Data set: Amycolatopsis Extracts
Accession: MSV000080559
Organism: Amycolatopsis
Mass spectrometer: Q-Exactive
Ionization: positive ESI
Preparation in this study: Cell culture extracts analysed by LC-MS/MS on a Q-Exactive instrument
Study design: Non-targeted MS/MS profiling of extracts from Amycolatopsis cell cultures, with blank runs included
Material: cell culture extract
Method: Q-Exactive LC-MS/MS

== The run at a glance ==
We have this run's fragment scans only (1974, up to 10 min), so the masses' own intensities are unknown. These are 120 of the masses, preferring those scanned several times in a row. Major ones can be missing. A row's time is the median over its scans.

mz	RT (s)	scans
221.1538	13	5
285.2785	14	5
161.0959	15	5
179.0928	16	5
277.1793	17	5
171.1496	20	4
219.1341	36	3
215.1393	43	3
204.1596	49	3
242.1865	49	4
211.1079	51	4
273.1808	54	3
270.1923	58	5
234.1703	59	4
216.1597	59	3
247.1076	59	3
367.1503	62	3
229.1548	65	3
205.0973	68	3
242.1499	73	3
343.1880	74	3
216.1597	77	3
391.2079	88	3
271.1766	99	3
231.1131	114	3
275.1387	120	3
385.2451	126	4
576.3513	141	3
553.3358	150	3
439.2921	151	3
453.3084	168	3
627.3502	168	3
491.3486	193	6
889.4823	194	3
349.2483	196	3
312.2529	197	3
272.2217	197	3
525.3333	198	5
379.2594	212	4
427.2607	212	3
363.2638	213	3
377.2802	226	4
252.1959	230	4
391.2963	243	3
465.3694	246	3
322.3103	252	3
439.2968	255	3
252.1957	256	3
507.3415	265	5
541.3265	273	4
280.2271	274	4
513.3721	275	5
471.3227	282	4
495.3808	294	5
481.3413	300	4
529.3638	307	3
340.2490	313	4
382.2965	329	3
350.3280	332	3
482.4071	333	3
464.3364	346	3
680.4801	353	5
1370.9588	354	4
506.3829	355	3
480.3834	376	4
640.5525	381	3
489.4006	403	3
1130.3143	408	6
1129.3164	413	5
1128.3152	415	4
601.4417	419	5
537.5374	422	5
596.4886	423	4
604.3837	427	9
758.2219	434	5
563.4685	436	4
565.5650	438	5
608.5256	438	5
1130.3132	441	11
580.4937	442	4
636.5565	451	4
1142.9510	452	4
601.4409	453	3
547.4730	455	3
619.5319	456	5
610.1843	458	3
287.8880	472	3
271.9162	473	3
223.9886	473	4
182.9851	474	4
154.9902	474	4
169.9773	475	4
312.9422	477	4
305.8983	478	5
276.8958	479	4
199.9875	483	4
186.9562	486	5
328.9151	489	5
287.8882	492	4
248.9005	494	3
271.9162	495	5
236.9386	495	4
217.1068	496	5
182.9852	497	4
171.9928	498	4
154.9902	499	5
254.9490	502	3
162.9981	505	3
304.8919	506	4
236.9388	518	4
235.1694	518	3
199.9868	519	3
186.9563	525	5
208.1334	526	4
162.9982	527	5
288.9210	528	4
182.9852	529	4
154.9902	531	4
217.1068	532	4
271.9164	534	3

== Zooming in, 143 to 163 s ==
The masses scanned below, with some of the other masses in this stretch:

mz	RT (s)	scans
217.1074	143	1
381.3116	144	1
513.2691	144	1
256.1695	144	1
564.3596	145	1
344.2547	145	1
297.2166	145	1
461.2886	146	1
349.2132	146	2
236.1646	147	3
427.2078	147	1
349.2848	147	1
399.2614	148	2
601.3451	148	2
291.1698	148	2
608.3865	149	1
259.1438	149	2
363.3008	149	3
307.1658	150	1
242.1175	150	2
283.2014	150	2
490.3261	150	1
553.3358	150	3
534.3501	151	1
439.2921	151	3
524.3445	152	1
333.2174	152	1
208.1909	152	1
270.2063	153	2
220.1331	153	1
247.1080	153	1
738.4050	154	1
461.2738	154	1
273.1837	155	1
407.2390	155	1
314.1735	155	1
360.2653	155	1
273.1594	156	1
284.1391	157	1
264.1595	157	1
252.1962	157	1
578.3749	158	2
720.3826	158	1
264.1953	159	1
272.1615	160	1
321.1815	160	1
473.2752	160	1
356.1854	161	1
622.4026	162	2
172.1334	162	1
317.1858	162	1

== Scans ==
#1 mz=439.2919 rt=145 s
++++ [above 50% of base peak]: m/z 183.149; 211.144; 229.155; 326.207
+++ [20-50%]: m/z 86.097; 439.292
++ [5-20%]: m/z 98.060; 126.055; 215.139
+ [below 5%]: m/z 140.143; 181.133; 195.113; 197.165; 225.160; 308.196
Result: C22H39N4O5+; most likely C22H38N4O5 as [M+H]+. No structure assigned. Confidence 1.00. Class: Polypeptides.
Chance of each structure for C22H38N4O5 [M+H]+:
CC(C)CC(N)C(=O)N1CCCC1C(=O)N1CCCC1C(=O)NC(CC(C)C)C(=O)O: 0.12
CCC(C)C(NC(=O)C1CCCN1C(=O)C1CCCN1C(=O)C(N)CC(C)C)C(=O)O (in silico): 0.07
CCC(C)C(N)C(=O)N1CCCC1C(=O)N1CCCC1C(=O)NC(C(=O)O)C(C)CC (in silico): 0.04
not listed: 0.77
Peaks:
439.292 = C22H39N4O5+ (precursor)
326.207 = C16H28N3O4+
229.155 = C11H21N2O3+
215.139 = C10H19N2O3+
211.144 = C11H19N2O2+
197.165 = C11H21N2O+
195.113 = C10H15N2O2+
183.149 = C10H19N2O+
181.133 = C10H17N2O+
126.055 = C6H8NO2+
98.060 = C5H8NO+
86.097 = C5H12N+

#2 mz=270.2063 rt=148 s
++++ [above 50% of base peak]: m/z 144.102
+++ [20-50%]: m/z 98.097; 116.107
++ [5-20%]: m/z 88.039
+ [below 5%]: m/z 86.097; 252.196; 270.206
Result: C15H28NO3+; most likely C15H27NO3 as [M+H]+. No structure assigned. Confidence 0.97. Class: Carboxylic acids and derivatives.
Chance of each structure for C15H27NO3 [M+H]+:
CC(C)CC(NCCC(=O)C1CCCCC1)C(=O)O (in silico): 0.19
not listed: 0.81
Peaks:
270.206 = C15H28NO3+ (precursor)
144.102 = C7H14NO2+
116.107 = C6H14NO+
98.097 = C6H12N+
88.039 = C3H6NO2+

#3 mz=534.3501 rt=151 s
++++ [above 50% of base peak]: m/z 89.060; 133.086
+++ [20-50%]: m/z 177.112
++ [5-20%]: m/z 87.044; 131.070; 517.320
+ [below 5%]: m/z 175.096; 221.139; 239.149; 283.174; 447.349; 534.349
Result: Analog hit: undecaethylene glycol | OCCOCCOCCOCCOCCOCCOCCOCCOCCOCCOCCO | [M+NH4]+ | delta +14.0157 | +CH2. Formula C23H48O12, [M+NH4]+. Suggests one more CH2 (methylated form or homolog). Treat the relationship as a lead only.
Peaks:
534.349 = C23H52NO12+ (precursor)
517.320 = C23H49O12+ (NH3 lost)
221.139 = C10H21O5+
177.112 = C8H17O4+
175.096 = C8H15O4+
133.086 = C6H13O3+
131.070 = C6H11O3+
89.060 = C4H9O2+
87.044 = C4H7O2+

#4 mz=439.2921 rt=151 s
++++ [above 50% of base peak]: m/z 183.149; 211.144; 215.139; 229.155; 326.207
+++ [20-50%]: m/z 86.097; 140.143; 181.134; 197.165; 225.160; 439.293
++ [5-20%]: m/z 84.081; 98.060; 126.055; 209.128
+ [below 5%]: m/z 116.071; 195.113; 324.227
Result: C22H39N4O5+; most likely C22H38N4O5 as [M+H]+. No structure assigned. Confidence 0.95. Class: Polypeptides.
Chance of each structure for C22H38N4O5 [M+H]+:
CC(C)CC(N)C(=O)N1CCCC1C(=O)N1CCCC1C(=O)NC(CC(C)C)C(=O)O: 0.12
CCC(C)C(NC(=O)C1CCCN1C(=O)C1CCCN1C(=O)C(N)CC(C)C)C(=O)O (in silico): 0.07
CCC(C)C(N)C(=O)N1CCCC1C(=O)N1CCCC1C(=O)NC(C(=O)O)C(C)CC (in silico): 0.04
not listed: 0.77
Peaks:
439.293 = C22H39N4O5+ (precursor)
326.207 = C16H28N3O4+
324.227 = C17H30N3O3+
229.155 = C11H21N2O3+
225.160 = C12H21N2O2+
215.139 = C10H19N2O3+
211.144 = C11H19N2O2+
209.128 = C11H17N2O2+
197.165 = C11H21N2O+
183.149 = C10H19N2O+
181.134 = C10H17N2O+
140.143 = C9H18N+
126.055 = C6H8NO2+
98.060 = C5H8NO+
86.097 = C5H12N+
84.081 = C5H10N+

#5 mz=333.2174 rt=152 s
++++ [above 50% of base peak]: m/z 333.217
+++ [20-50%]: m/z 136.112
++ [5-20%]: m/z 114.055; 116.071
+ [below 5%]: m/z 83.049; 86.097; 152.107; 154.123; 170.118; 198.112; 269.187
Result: Ion formula C19H29N2O3+; adduct and structure open. Confidence 0.90.
Peaks:
333.217 = C19H29N2O3+ (precursor)
154.123 = C9H16NO+
152.107 = C9H14NO+
136.112 = C9H14N+
116.071 = C5H10NO2+
114.055 = C5H8NO2+
83.049 = C5H7O+

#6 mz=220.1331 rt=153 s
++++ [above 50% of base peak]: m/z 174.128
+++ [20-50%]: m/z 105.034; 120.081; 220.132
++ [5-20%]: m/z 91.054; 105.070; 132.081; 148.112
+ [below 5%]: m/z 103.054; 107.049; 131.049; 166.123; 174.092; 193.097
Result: Ion formula C13H18NO2+; adduct and structure open. Confidence 1.00. Class: Carboxylic acids and derivatives.
Peaks:
220.132 = C13H18NO2+ (precursor)
174.128 = C12H16N+ (CH2O2 lost)
166.123 = C10H16NO+ (C3H2O lost)
148.112 = C10H14N+ (C3H4O2 lost)
132.081 = C9H10N+ (C4H8O2 lost)
131.049 = C9H7O+ (C4H11NO lost)
120.081 = C8H10N+
105.070 = C8H9+
105.034 = C7H5O+
103.054 = C8H7+
91.054 = C7H7+

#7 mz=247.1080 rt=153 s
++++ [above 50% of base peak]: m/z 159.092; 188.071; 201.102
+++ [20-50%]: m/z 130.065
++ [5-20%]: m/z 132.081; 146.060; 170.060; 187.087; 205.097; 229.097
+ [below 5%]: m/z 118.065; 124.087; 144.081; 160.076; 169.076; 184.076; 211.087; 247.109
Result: Level 2: N-Acetyltryptophan | C13H14N2O3 | [M+H]+ | CC(=O)NC(Cc1c[nH]c2ccccc12)C(=O)O. Compound class: Carboxylic acids and derivatives.
Peaks:
247.109 = C13H15N2O3+ (precursor)
229.097 = C13H13N2O2+ (H2O lost)
211.087 = C13H11N2O+ (2 H2O lost)
205.097 = C11H13N2O2+ (C2H2O lost)
201.102 = C12H13N2O+ (CH2O2 lost)
188.071 = C11H10NO2+ (C2H5NO lost)
187.087 = C11H11N2O+ (C2H4O2 lost)
184.076 = C12H10NO+ (CH5NO2 lost)
170.060 = C11H8NO+ (C2H7NO2 lost)
169.076 = C11H9N2+ (C2H6O3 lost)
160.076 = C10H10NO+ (C3H5NO2 lost)
159.092 = C10H11N2+ tryptophan immonium
146.060 = C9H8NO+
144.081 = C10H10N+
132.081 = C9H10N+
130.065 = C9H8N+ indolylmethyl (quinolinium)
118.065 = C8H8N+

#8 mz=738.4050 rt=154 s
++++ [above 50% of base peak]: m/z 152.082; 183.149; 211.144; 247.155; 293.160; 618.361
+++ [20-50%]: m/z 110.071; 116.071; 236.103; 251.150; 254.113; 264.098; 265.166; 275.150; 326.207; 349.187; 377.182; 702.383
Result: C34H56N7O11+; most likely C34H55N7O11 as [M+H]+. No structure assigned. Confidence 0.73.
Chance of each structure for C34H55N7O11 [M+H]+:
CC(C)CC(NC(=O)C1CCCN1C(=O)C(CC(C)C)NC(=O)C(Cc1cnc[nH]1)NCC(=O)C(O)C(O)C(O)CO)C(=O)N1CCCC1C(=O)O (in silico): 0.13
not listed: 0.87
Peaks:
702.383 = C34H52N7O9+ (2 H2O lost)
264.098 = C12H14N3O4+
254.113 = C11H16N3O4+
236.103 = C11H14N3O3+
211.144 = C11H19N2O2+
183.149 = C10H19N2O+
152.082 = C7H10N3O+
116.071 = C5H10NO2+
110.071 = C5H8N3+

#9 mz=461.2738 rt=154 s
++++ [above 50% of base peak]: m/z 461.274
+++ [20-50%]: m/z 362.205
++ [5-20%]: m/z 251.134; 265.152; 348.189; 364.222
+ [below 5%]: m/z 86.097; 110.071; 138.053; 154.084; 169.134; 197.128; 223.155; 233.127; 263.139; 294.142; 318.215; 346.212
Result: Elutes with scan 1, and together they fit one molecule, C22H38N4O5, as [M+H]+ there and [M+Na]+ here. That would make the ion C22H38N4NaO5+.
Peaks:
461.274 = C22H38N4NaO5+ (precursor)
362.205 = C17H29N3NaO4+ (C5H9NO lost)
348.189 = C16H27N3NaO4+
318.215 = C16H29N3NaO2+
294.142 = C12H21N3NaO4+
263.139 = C14H19N2O3+
251.134 = C8H19N4O5+
233.127 = C11H18N2NaO2+
197.128 = C10H17N2O2+
169.134 = C9H17N2O+
154.084 = C6H13NNaO2+
138.053 = C5H9NNaO2+
110.071 = C5H8N3+
86.097 = C5H12N+

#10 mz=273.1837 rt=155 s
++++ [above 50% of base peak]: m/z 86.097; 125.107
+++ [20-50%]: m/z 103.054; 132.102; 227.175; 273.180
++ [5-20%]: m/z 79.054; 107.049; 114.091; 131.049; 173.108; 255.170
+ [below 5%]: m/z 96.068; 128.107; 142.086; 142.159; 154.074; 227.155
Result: Low-mass fragments fit 125.107 C7H13N2+, 103.054 C8H7+, 86.097 C5H12N+, 79.054 C6H7+. No confident formula. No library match.

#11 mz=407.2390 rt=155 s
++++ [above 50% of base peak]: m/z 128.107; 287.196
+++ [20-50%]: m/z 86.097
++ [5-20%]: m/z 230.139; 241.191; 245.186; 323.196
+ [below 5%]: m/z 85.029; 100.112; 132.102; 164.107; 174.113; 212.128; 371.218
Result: Precursor loses C6H10O5 to 245.186. Ranked ion formulas (unconfirmed): C18H35N2O8+, score 0.69. Top candidate: [M+H]+ of C18H34N2O8. Under C18H35N2O8+: fragment formulas: 323.196 C17H27N2O4+, 287.196 C14H27N2O4+, 245.186 C12H25N2O3+, 241.191 C13H25N2O2+, 230.139 C11H20NO4+, 174.113 C8H16NO3+, 164.107 C10H14NO+, 128.107 C7H14NO+, 100.112 C6H14N+, 86.097 C5H12N+. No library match.

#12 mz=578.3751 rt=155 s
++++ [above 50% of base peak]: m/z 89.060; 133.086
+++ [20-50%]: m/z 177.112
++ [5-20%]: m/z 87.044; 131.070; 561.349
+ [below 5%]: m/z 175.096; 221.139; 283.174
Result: C25H56NO13+; most likely C25H52O13 as [M+NH4]+. No structure assigned. Confidence 1.00. Class: Organooxygen compounds.
Peaks:
561.349 = C25H53O13+ (NH3 lost)
221.139 = C10H21O5+
177.112 = C8H17O4+
175.096 = C8H15O4+
133.086 = C6H13O3+
131.070 = C6H11O3+
89.060 = C4H9O2+
87.044 = C4H7O2+

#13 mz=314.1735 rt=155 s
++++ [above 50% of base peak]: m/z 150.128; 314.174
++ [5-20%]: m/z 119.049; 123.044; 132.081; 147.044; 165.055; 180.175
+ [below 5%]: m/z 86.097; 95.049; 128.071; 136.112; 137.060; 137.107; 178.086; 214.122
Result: Low-mass fragments fit 150.128 C10H16N+, 132.081 C9H10N+. Ranked ion formulas (unconfirmed): C19H24NO3+, score 0.28. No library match.

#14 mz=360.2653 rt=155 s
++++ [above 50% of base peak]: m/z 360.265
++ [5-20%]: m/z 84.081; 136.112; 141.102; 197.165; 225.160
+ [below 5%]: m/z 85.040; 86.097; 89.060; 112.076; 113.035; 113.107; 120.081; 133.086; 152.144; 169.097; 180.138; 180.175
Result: Ranked ion formulas (unconfirmed): C21H34N3O2+, score 0.65. Top candidate: [M+H]+ of C21H33N3O2. Under C21H34N3O2+: fragment formulas: 225.160 C12H21N2O2+, 197.165 C11H21N2O+, 180.175 C12H22N+, 180.138 C11H18NO+, 169.097 C8H13N2O2+, 152.144 C10H18N+, 141.102 C7H13N2O+, 136.112 C9H14N+, 120.081 C8H10N+, 113.107 C6H13N2+, 113.035 C4H5N2O2+, 112.076 C6H10NO+, 86.097 C5H12N+, 85.040 C3H5N2O+, 84.081 C5H10N+. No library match.

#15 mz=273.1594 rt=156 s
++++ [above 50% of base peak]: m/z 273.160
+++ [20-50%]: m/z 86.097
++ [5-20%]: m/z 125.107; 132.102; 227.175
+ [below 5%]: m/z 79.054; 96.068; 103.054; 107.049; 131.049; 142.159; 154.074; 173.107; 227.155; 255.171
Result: C16H21N2O2+; most likely C16H20N2O2 as [M+H]+. No structure assigned. Confidence 0.81.
Peaks:
273.160 = C16H21N2O2+ (precursor)
132.102 = C6H14NO2+
131.049 = C9H7O+
125.107 = C7H13N2+
107.049 = C7H7O+
103.054 = C8H7+
86.097 = C5H12N+

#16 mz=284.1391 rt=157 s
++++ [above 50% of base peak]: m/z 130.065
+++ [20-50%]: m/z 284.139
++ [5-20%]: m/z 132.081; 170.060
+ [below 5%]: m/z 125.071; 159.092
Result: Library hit: cyclo(L-Trp-L-Pro); C16H17N3O2; [M+H]+; C1(=O)C(Cc2c[nH]c3ccccc23)NC(=O)C2CCCN12. Class: Organic acids and derivatives > Carboxylic acids and derivatives.
Peaks:
284.139 = C16H18N3O2+ (precursor)
170.060 = C11H8NO+
159.092 = C10H11N2+ tryptophan immonium
132.081 = C9H10N+
130.065 = C9H8N+ indolylmethyl (quinolinium)
125.071 = C6H9N2O+

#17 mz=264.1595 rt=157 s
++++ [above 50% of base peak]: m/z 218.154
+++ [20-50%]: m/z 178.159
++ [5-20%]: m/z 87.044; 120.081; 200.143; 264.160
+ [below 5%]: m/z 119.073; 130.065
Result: C15H22NO3+; most likely C15H21NO3 as [M+H]+. No structure assigned. Confidence 0.97. Class: Carboxylic acids and derivatives.
Peaks:
264.160 = C15H22NO3+ (precursor)
218.154 = C14H20NO+ (CH2O2 lost)
200.143 = C14H18N+ (CH2O2 + H2O lost)
178.159 = C12H20N+ (C3H2O3 lost)
120.081 = C8H10N+
87.044 = C4H7O2+

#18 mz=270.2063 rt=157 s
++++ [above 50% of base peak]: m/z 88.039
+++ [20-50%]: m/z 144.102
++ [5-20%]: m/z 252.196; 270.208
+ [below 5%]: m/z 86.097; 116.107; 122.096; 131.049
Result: C15H28NO3+; most likely C15H27NO3 as [M+H]+. No structure assigned. Confidence 0.79. Class: Carboxylic acids and derivatives.
Chance of each structure for C15H27NO3 [M+H]+:
CC(C)CC(NCCC(=O)C1CCCCC1)C(=O)O (in silico): 0.24
not listed: 0.76
Peaks:
270.208 = C15H28NO3+ (precursor)
252.196 = C15H26NO2+ (H2O lost)
144.102 = C7H14NO2+
88.039 = C3H6NO2+

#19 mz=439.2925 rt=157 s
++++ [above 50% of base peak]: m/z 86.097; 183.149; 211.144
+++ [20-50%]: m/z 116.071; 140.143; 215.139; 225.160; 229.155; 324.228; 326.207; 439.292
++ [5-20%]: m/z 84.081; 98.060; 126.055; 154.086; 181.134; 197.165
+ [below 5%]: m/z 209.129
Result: C22H39N4O5+; most likely C22H38N4O5 as [M+H]+. No structure assigned. Confidence 0.93. Class: Polypeptides.
Chance of each structure for C22H38N4O5 [M+H]+:
CC(C)CC(N)C(=O)N1CCCC1C(=O)N1CCCC1C(=O)NC(CC(C)C)C(=O)O: 0.12
CCC(C)C(NC(=O)C1CCCN1C(=O)C1CCCN1C(=O)C(N)CC(C)C)C(=O)O (in silico): 0.07
CCC(C)C(N)C(=O)N1CCCC1C(=O)N1CCCC1C(=O)NC(C(=O)O)C(C)CC (in silico): 0.04
not listed: 0.77
Peaks:
439.292 = C22H39N4O5+ (precursor)
326.207 = C16H28N3O4+
324.228 = C17H30N3O3+
229.155 = C11H21N2O3+
225.160 = C12H21N2O2+
215.139 = C10H19N2O3+
211.144 = C11H19N2O2+
197.165 = C11H21N2O+
183.149 = C10H19N2O+
181.134 = C10H17N2O+
154.086 = C8H12NO2+
140.143 = C9H18N+
126.055 = C6H8NO2+
116.071 = C5H10NO2+
98.060 = C5H8NO+
86.097 = C5H12N+
84.081 = C5H10N+

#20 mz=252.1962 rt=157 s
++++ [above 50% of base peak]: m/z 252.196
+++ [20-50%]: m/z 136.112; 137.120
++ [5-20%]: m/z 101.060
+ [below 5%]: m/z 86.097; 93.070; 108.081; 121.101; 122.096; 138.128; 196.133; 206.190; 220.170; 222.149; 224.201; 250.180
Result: Ion formula C15H26NO2+; adduct and structure open. Confidence 1.00. Class: Carboxylic acids and derivatives.
Peaks:
252.196 = C15H26NO2+ (precursor)
224.201 = C14H26NO+ (CO lost)
222.149 = C13H20NO2+ (C2H6 lost)
220.170 = C14H22NO+ (CH4O lost)
206.190 = C14H24N+ (CH2O2 lost)
196.133 = C11H18NO2+ (C4H8 lost)
138.128 = C9H16N+
136.112 = C9H14N+
122.096 = C8H12N+
121.101 = C9H13+
108.081 = C7H10N+
101.060 = C5H9O2+
86.097 = C5H12N+

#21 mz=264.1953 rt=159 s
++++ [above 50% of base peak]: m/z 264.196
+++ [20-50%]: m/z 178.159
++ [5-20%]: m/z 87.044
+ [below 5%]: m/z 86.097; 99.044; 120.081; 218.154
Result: Ion formula C16H26NO2+; adduct and structure open. Confidence 0.98.
Peaks:
264.196 = C16H26NO2+ (precursor)
218.154 = C14H20NO+ (C2H6O lost)
178.159 = C12H20N+ (C4H6O2 lost)
87.044 = C4H7O2+

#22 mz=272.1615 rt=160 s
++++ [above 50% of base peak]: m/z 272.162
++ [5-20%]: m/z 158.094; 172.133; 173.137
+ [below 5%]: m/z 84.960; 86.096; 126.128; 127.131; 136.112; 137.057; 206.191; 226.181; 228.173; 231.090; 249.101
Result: Tentative composition C15H23NNaO2+. This ion alone may not settle the call.

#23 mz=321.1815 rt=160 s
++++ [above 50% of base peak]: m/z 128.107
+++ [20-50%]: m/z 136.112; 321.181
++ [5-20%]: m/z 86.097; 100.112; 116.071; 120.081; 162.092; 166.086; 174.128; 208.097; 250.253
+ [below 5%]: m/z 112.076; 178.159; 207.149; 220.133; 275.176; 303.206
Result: C17H25N2O4+; most likely C17H24N2O4 as [M+H]+. No structure assigned. Confidence 0.89. Class: Carboxylic acids and derivatives.
Chance of each structure for C17H24N2O4 [M+H]+:
CC(=O)NC(CC(C)C)C(=O)NC(Cc1ccccc1)C(=O)O: 0.14
not listed: 0.86
Peaks:
321.181 = C17H25N2O4+ (precursor)
275.176 = C16H23N2O2+ (CH2O2 lost)
208.097 = C11H14NO3+
207.149 = C12H19N2O+
174.128 = C12H16N+
166.086 = C9H12NO2+
162.092 = C10H12NO+
136.112 = C9H14N+
128.107 = C7H14NO+
120.081 = C8H10N+
116.071 = C5H10NO2+
100.112 = C6H14N+
86.097 = C5H12N+

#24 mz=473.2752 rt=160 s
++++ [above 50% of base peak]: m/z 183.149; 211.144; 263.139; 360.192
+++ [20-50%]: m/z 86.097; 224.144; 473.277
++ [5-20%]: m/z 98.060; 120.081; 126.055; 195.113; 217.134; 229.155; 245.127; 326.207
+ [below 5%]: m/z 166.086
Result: C25H37N4O5+; most likely C25H36N4O5 as [M+H]+. No structure assigned. Confidence 0.99. Class: Polypeptides.
Chance of each structure for C25H36N4O5 [M+H]+:
CCC(C)C(N)C(=O)N1CCCC1C(=O)N1CCCC1C(=O)NC(Cc1ccccc1)C(=O)O (in silico): 0.10
CC(C)CC(N)C(=O)N1CCCC1C(=O)N1CCCC1C(=O)NC(Cc1ccccc1)C(=O)O (in silico): 0.08
not listed: 0.82
Peaks:
473.277 = C25H37N4O5+ (precursor)
360.192 = C19H26N3O4+
326.207 = C16H28N3O4+
263.139 = C14H19N2O3+
245.127 = C14H17N2O2+
229.155 = C11H21N2O3+
224.144 = C16H18N+
217.134 = C13H17N2O+
211.144 = C11H19N2O2+
195.113 = C10H15N2O2+
183.149 = C10H19N2O+
126.055 = C6H8NO2+
120.081 = C8H10N+
98.060 = C5H8NO+
86.097 = C5H12N+

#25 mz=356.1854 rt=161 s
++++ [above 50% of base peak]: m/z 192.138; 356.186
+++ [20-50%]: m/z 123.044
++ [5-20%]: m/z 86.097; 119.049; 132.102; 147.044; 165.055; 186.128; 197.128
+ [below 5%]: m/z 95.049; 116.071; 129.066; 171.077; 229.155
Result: Tentative composition C21H26NO4+. Confidence 0.81.
Peaks:
356.186 = C21H26NO4+ (precursor)
192.138 = C12H18NO+
186.128 = C13H16N+
165.055 = C9H9O3+
147.044 = C9H7O2+
132.102 = C6H14NO2+
123.044 = C7H7O2+
119.049 = C8H7O+
86.097 = C5H12N+

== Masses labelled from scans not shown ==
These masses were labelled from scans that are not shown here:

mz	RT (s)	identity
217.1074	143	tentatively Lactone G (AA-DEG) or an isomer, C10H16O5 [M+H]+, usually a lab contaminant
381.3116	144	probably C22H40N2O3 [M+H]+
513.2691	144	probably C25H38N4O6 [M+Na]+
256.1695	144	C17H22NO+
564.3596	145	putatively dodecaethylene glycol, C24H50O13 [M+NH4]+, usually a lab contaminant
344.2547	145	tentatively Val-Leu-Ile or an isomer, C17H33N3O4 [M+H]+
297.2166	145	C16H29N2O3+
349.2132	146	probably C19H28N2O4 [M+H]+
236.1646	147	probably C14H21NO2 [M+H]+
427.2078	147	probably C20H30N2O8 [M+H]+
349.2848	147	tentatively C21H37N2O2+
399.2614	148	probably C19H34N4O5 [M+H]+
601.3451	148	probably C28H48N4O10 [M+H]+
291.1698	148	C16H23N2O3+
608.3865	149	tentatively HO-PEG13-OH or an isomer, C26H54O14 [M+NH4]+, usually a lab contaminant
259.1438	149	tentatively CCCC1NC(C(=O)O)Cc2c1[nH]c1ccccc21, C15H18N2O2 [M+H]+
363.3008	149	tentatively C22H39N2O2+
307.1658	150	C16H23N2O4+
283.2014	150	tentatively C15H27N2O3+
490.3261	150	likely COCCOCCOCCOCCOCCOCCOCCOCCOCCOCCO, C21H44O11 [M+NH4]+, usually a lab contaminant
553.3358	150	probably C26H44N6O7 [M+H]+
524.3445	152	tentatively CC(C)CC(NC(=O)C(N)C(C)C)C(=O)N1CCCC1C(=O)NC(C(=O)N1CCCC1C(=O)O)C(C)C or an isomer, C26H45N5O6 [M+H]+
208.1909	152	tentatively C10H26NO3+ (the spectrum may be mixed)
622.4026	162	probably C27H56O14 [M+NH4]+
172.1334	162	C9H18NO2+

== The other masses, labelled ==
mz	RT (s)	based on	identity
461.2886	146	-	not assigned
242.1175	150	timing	probably [M+H-NH3]+ of the molecule that gives 259.1438 (tentatively CCCC1NC(C(=O)O)Cc2c1[nH]c1ccccc21)
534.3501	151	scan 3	probably C23H48O12 [M+NH4]+
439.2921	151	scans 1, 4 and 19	probably C22H38N4O5 [M+H]+
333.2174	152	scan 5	C19H29N2O3+
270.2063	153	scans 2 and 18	probably C15H27NO3 [M+H]+
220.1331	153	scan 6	C13H18NO2+
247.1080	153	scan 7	putatively N-Acetyltryptophan, C13H14N2O3 [M+H]+
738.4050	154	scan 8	probably C34H55N7O11 [M+H]+
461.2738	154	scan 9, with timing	probably [M+Na]+ of the molecule that gives 439.2921 (C22H38N4O5)
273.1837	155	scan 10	not assigned
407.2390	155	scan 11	not assigned
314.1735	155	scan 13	not assigned
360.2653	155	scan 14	not assigned
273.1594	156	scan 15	probably C16H20N2O2 [M+H]+
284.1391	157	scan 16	putatively cyclo(L-Trp-L-Pro), C16H17N3O2 [M+H]+
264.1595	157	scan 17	probably C15H21NO3 [M+H]+
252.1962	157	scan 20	C15H26NO2+
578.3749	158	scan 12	probably C25H52O13 [M+NH4]+
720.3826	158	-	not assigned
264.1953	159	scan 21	C16H26NO2+
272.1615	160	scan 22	tentatively C15H23NNaO2+
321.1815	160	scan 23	probably C17H24N2O4 [M+H]+
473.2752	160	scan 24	probably C25H36N4O5 [M+H]+
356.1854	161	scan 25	tentatively C21H26NO4+
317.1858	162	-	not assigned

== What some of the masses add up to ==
- At 149 s, 2 masses probably come from one molecule, tentatively CCCC1NC(C(=O)O)Cc2c1[nH]c1ccccc21 (C15H18N2O2): 259.1438 [M+H]+ and 242.1175 [M+H-NH3]+.
- At 151 s, 2 masses probably come from one molecule, C22H38N4O5: 439.2921 [M+H]+ and 461.2738 [M+Na]+.